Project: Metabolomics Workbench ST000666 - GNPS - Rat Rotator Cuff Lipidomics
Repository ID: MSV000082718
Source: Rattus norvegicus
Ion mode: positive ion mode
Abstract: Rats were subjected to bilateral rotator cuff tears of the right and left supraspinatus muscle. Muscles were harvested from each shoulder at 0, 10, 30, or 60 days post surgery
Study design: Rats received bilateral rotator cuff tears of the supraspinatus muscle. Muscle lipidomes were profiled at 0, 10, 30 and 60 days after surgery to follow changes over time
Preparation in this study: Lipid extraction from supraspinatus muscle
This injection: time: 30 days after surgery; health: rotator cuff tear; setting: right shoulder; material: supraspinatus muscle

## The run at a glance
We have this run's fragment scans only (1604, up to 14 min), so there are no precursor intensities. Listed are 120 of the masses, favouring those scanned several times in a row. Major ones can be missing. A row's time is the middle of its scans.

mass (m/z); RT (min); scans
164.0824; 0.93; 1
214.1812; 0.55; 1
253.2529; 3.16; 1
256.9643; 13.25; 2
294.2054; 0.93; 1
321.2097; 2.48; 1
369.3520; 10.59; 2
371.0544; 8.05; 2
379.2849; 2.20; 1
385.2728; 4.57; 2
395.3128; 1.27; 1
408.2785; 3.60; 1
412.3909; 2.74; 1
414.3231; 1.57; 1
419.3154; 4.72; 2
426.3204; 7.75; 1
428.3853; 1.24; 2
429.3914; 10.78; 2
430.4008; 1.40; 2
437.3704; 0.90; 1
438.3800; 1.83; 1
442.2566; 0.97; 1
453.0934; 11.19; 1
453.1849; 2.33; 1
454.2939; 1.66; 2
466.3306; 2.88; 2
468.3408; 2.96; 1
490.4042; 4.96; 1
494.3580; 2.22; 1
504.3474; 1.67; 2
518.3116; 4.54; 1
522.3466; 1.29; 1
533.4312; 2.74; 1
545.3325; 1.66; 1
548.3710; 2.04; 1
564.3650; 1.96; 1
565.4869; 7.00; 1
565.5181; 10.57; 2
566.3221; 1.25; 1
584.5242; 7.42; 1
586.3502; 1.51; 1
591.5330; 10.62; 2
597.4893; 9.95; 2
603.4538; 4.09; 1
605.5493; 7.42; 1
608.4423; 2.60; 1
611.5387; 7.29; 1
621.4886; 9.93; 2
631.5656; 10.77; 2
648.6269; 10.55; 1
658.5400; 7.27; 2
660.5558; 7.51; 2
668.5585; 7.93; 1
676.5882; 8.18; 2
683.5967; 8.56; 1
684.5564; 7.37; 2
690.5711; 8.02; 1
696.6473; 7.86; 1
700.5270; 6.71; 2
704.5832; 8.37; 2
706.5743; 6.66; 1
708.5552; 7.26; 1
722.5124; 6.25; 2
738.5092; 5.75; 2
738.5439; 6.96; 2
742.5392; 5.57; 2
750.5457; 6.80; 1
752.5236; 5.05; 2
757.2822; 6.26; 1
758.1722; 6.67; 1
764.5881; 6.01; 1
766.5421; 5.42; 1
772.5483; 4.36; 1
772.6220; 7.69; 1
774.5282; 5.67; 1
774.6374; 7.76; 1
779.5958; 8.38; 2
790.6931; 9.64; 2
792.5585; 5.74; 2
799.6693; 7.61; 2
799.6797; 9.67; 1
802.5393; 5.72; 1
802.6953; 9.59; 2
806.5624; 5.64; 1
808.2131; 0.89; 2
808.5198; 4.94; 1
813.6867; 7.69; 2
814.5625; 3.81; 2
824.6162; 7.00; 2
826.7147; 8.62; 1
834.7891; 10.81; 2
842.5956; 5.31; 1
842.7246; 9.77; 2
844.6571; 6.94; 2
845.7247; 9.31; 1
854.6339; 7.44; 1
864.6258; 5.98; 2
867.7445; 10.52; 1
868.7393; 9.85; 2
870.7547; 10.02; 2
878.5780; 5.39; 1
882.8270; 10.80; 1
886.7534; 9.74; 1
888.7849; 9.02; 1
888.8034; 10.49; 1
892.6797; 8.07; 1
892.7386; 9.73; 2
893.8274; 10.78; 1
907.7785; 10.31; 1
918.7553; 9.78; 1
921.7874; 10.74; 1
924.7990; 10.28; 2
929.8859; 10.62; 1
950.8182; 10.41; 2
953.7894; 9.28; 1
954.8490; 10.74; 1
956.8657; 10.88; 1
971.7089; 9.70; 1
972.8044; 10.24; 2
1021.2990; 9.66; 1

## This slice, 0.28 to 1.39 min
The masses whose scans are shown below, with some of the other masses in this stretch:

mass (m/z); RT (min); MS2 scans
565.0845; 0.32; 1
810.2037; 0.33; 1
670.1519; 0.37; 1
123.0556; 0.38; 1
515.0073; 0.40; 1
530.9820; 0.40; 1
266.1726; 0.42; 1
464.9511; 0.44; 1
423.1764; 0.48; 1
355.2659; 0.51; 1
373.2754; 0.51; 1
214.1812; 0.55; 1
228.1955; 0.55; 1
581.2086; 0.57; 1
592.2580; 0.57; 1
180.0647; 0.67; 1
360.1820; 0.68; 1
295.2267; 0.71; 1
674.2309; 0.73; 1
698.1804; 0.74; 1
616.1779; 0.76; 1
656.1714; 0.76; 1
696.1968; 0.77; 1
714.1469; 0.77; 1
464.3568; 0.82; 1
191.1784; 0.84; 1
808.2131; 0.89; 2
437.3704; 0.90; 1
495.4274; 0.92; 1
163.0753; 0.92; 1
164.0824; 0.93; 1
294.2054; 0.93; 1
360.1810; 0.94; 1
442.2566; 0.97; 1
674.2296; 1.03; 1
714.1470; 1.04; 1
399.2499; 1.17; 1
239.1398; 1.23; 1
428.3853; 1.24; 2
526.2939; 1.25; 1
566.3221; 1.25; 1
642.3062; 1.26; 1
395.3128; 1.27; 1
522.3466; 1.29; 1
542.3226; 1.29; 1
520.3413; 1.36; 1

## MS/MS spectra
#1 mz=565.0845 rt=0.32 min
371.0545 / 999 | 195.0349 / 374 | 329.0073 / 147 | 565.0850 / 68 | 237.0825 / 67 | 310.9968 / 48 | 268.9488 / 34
Tentative formulas, best first: C16H27N2O16P2+, score 0.09.

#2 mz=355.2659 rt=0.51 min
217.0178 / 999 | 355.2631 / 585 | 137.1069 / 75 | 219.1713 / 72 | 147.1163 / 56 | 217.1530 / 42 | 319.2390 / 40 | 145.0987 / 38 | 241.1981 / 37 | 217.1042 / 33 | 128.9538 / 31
Low-mass fragments fit 147.1163 C11H15+, 137.1069 C8H13N2+.

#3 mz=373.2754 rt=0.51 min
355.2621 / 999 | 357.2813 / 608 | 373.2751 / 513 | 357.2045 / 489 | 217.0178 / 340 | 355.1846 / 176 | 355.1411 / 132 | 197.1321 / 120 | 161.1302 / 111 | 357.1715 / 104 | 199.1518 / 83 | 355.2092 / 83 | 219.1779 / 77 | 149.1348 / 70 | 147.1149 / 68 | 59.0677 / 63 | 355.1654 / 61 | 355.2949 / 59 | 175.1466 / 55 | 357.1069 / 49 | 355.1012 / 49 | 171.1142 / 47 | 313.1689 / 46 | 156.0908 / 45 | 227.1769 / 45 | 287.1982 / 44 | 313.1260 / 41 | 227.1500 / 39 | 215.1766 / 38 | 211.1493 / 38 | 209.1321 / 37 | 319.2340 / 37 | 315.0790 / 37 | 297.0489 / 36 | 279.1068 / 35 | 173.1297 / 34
Tentative composition C24H37O3+.

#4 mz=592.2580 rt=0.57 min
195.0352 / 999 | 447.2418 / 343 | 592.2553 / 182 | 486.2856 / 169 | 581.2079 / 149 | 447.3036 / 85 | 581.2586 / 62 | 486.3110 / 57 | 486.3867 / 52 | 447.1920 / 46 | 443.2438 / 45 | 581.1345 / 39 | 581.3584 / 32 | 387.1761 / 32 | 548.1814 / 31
Tentative formulas, best first: C31H43KN3O4S+, score 0.56. If right, neutral C31H43N3O4S, [M+K]+. If C31H43KN3O4S+: assigned product ions: 486.3110 C31H40N3O2+, 447.1920 C26H32KO4+, 195.0352 C7H12KN2S+.

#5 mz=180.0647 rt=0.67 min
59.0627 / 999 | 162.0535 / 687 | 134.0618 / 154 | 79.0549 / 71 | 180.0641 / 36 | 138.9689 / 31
Tentative composition C9H10NO3+. Possibly formed in the source. Some main peaks are unassigned, so the spectrum may be mixed.

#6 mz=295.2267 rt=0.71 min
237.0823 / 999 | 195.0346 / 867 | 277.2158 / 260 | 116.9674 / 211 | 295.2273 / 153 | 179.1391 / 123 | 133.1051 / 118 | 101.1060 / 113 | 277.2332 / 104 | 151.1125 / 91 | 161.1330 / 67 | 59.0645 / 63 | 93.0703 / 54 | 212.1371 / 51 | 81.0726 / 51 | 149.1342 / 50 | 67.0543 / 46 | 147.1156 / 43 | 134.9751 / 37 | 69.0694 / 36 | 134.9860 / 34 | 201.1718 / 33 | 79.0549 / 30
Precursor loses H2O to 277.2158. Low-mass fragments fit 161.1330 C12H17+, 151.1125 C10H15O+, 93.0703 C7H9+.

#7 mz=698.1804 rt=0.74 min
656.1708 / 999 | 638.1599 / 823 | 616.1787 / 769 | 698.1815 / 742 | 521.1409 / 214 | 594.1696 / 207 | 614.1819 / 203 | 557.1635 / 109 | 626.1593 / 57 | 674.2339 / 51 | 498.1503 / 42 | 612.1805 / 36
Precursor loses C2H2O to 656.1708, C2H4O2 to 638.1599.

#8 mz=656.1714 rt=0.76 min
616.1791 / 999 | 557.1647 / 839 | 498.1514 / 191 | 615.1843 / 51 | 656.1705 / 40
Not annotated.

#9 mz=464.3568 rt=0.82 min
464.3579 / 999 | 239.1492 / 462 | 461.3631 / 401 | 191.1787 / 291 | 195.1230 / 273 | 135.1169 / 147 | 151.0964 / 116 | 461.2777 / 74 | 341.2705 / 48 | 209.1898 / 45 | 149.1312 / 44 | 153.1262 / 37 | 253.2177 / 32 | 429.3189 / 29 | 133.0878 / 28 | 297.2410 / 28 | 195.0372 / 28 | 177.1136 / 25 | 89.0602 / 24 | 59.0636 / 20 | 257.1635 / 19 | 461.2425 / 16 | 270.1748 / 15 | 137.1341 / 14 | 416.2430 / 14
Low-mass fragments fit 135.1169 C10H15+, 89.0602 C4H9O2+.

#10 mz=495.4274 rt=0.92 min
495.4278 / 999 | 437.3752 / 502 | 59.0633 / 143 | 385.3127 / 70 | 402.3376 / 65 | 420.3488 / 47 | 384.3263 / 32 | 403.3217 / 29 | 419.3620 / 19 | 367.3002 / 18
Tentative formulas, best first: C28H55N4O3+, score 0.16.

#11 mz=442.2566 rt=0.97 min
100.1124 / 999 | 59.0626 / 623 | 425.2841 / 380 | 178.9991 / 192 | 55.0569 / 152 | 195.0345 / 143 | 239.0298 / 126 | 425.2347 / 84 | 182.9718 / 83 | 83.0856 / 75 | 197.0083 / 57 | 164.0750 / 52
Low-mass fragments fit 100.1124 C6H14N+, 83.0856 C6H11+.

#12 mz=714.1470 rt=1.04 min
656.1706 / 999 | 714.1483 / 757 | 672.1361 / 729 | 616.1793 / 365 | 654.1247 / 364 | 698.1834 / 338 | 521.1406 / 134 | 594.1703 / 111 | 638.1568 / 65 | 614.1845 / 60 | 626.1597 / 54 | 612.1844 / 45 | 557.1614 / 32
Precursor loses C2H2O to 672.1361, C2H4O2 to 654.1247.

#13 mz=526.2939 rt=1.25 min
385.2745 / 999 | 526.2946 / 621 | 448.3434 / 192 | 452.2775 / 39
Lipid: LPE 22:6 (C27H44NO7P, [M+H]+).
Assigned peaks: m/z 385.2745 C25H37O3+; m/z 526.2946 precursor

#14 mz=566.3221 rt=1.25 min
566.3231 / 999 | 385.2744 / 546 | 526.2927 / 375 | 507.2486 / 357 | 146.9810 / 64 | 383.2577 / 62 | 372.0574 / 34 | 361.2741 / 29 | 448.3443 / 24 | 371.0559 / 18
Likely formula C28H50NO7P ([M+Na]+, ion C28H50NNaO7P+). Likely class: Glycerophospholipids.
Assigned peaks: m/z 146.9810 C2H5NaO4P+; m/z 361.2741 C23H37O3+; m/z 385.2744 C25H37O3+; m/z 507.2486 C25H41NaO7P+; m/z 566.3231 precursor

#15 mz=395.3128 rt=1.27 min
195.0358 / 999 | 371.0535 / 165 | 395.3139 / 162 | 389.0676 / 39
Tentative composition C22H44NaO4+. Another ion of the same compound would help confirm this. Some main peaks are unassigned, so the spectrum may be mixed.

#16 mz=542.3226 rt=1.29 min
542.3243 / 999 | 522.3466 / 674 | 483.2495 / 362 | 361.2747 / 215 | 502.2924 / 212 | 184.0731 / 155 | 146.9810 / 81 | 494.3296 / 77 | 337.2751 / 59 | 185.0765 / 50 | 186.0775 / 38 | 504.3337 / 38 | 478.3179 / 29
The ion is C26H50NNaO7P+.

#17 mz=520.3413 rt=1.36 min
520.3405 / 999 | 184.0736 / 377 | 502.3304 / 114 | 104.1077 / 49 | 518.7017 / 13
LPC 18:2, C26H50NO7P, [M+H]+; lysophosphatidylcholine by its class-specific fragments.
Assigned peaks: m/z 104.1077 C5H14NO+; m/z 184.0736 C5H15NO4P+; m/z 502.3304 C26H49NO6P+; m/z 520.3405 precursor

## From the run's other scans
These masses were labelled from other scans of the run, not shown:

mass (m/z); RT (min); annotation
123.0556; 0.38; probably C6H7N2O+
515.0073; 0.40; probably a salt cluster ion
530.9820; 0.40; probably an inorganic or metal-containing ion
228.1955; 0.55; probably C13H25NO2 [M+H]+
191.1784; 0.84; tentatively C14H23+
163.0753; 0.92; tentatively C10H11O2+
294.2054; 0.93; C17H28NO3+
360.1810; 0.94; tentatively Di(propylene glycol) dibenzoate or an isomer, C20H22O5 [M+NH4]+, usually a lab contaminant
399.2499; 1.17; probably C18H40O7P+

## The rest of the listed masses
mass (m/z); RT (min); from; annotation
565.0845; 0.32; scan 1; unlabelled
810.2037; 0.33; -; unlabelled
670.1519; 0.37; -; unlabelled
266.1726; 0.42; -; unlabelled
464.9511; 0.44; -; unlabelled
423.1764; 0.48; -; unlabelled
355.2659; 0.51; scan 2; unlabelled
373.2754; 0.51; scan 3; tentatively C24H37O3+
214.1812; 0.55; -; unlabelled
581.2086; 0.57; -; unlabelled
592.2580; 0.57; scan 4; unlabelled
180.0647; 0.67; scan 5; tentatively C9H10NO3+ (the spectrum may be mixed)
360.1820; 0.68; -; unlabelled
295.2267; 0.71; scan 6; unlabelled
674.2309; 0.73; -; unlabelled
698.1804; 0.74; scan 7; unlabelled
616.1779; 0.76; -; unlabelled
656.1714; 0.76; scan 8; unlabelled
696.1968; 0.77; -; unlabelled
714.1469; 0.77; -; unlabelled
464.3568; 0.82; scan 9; unlabelled
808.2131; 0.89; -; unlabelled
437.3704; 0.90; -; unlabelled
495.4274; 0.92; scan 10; unlabelled
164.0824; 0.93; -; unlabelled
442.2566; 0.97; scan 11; unlabelled
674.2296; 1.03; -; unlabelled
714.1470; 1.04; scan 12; unlabelled
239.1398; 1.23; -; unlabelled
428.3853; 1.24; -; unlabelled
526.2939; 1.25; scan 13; LPE 22:6, C27H44NO7P [M+H]+
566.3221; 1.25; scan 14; probably C28H50NO7P [M+Na]+
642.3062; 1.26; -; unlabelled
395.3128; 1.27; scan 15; tentatively C22H44NaO4+ (the spectrum may be mixed)
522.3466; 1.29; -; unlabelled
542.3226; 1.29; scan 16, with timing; probably [M+Na]+ of the molecule that gives 520.3413 (LPC 18:2)
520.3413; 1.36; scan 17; LPC 18:2, C26H50NO7P [M+H]+

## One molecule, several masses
- At 1.36 min, 2 masses probably come from one molecule, LPC 18:2 (C26H50NO7P): 520.3413 [M+H]+ and 542.3226 [M+Na]+.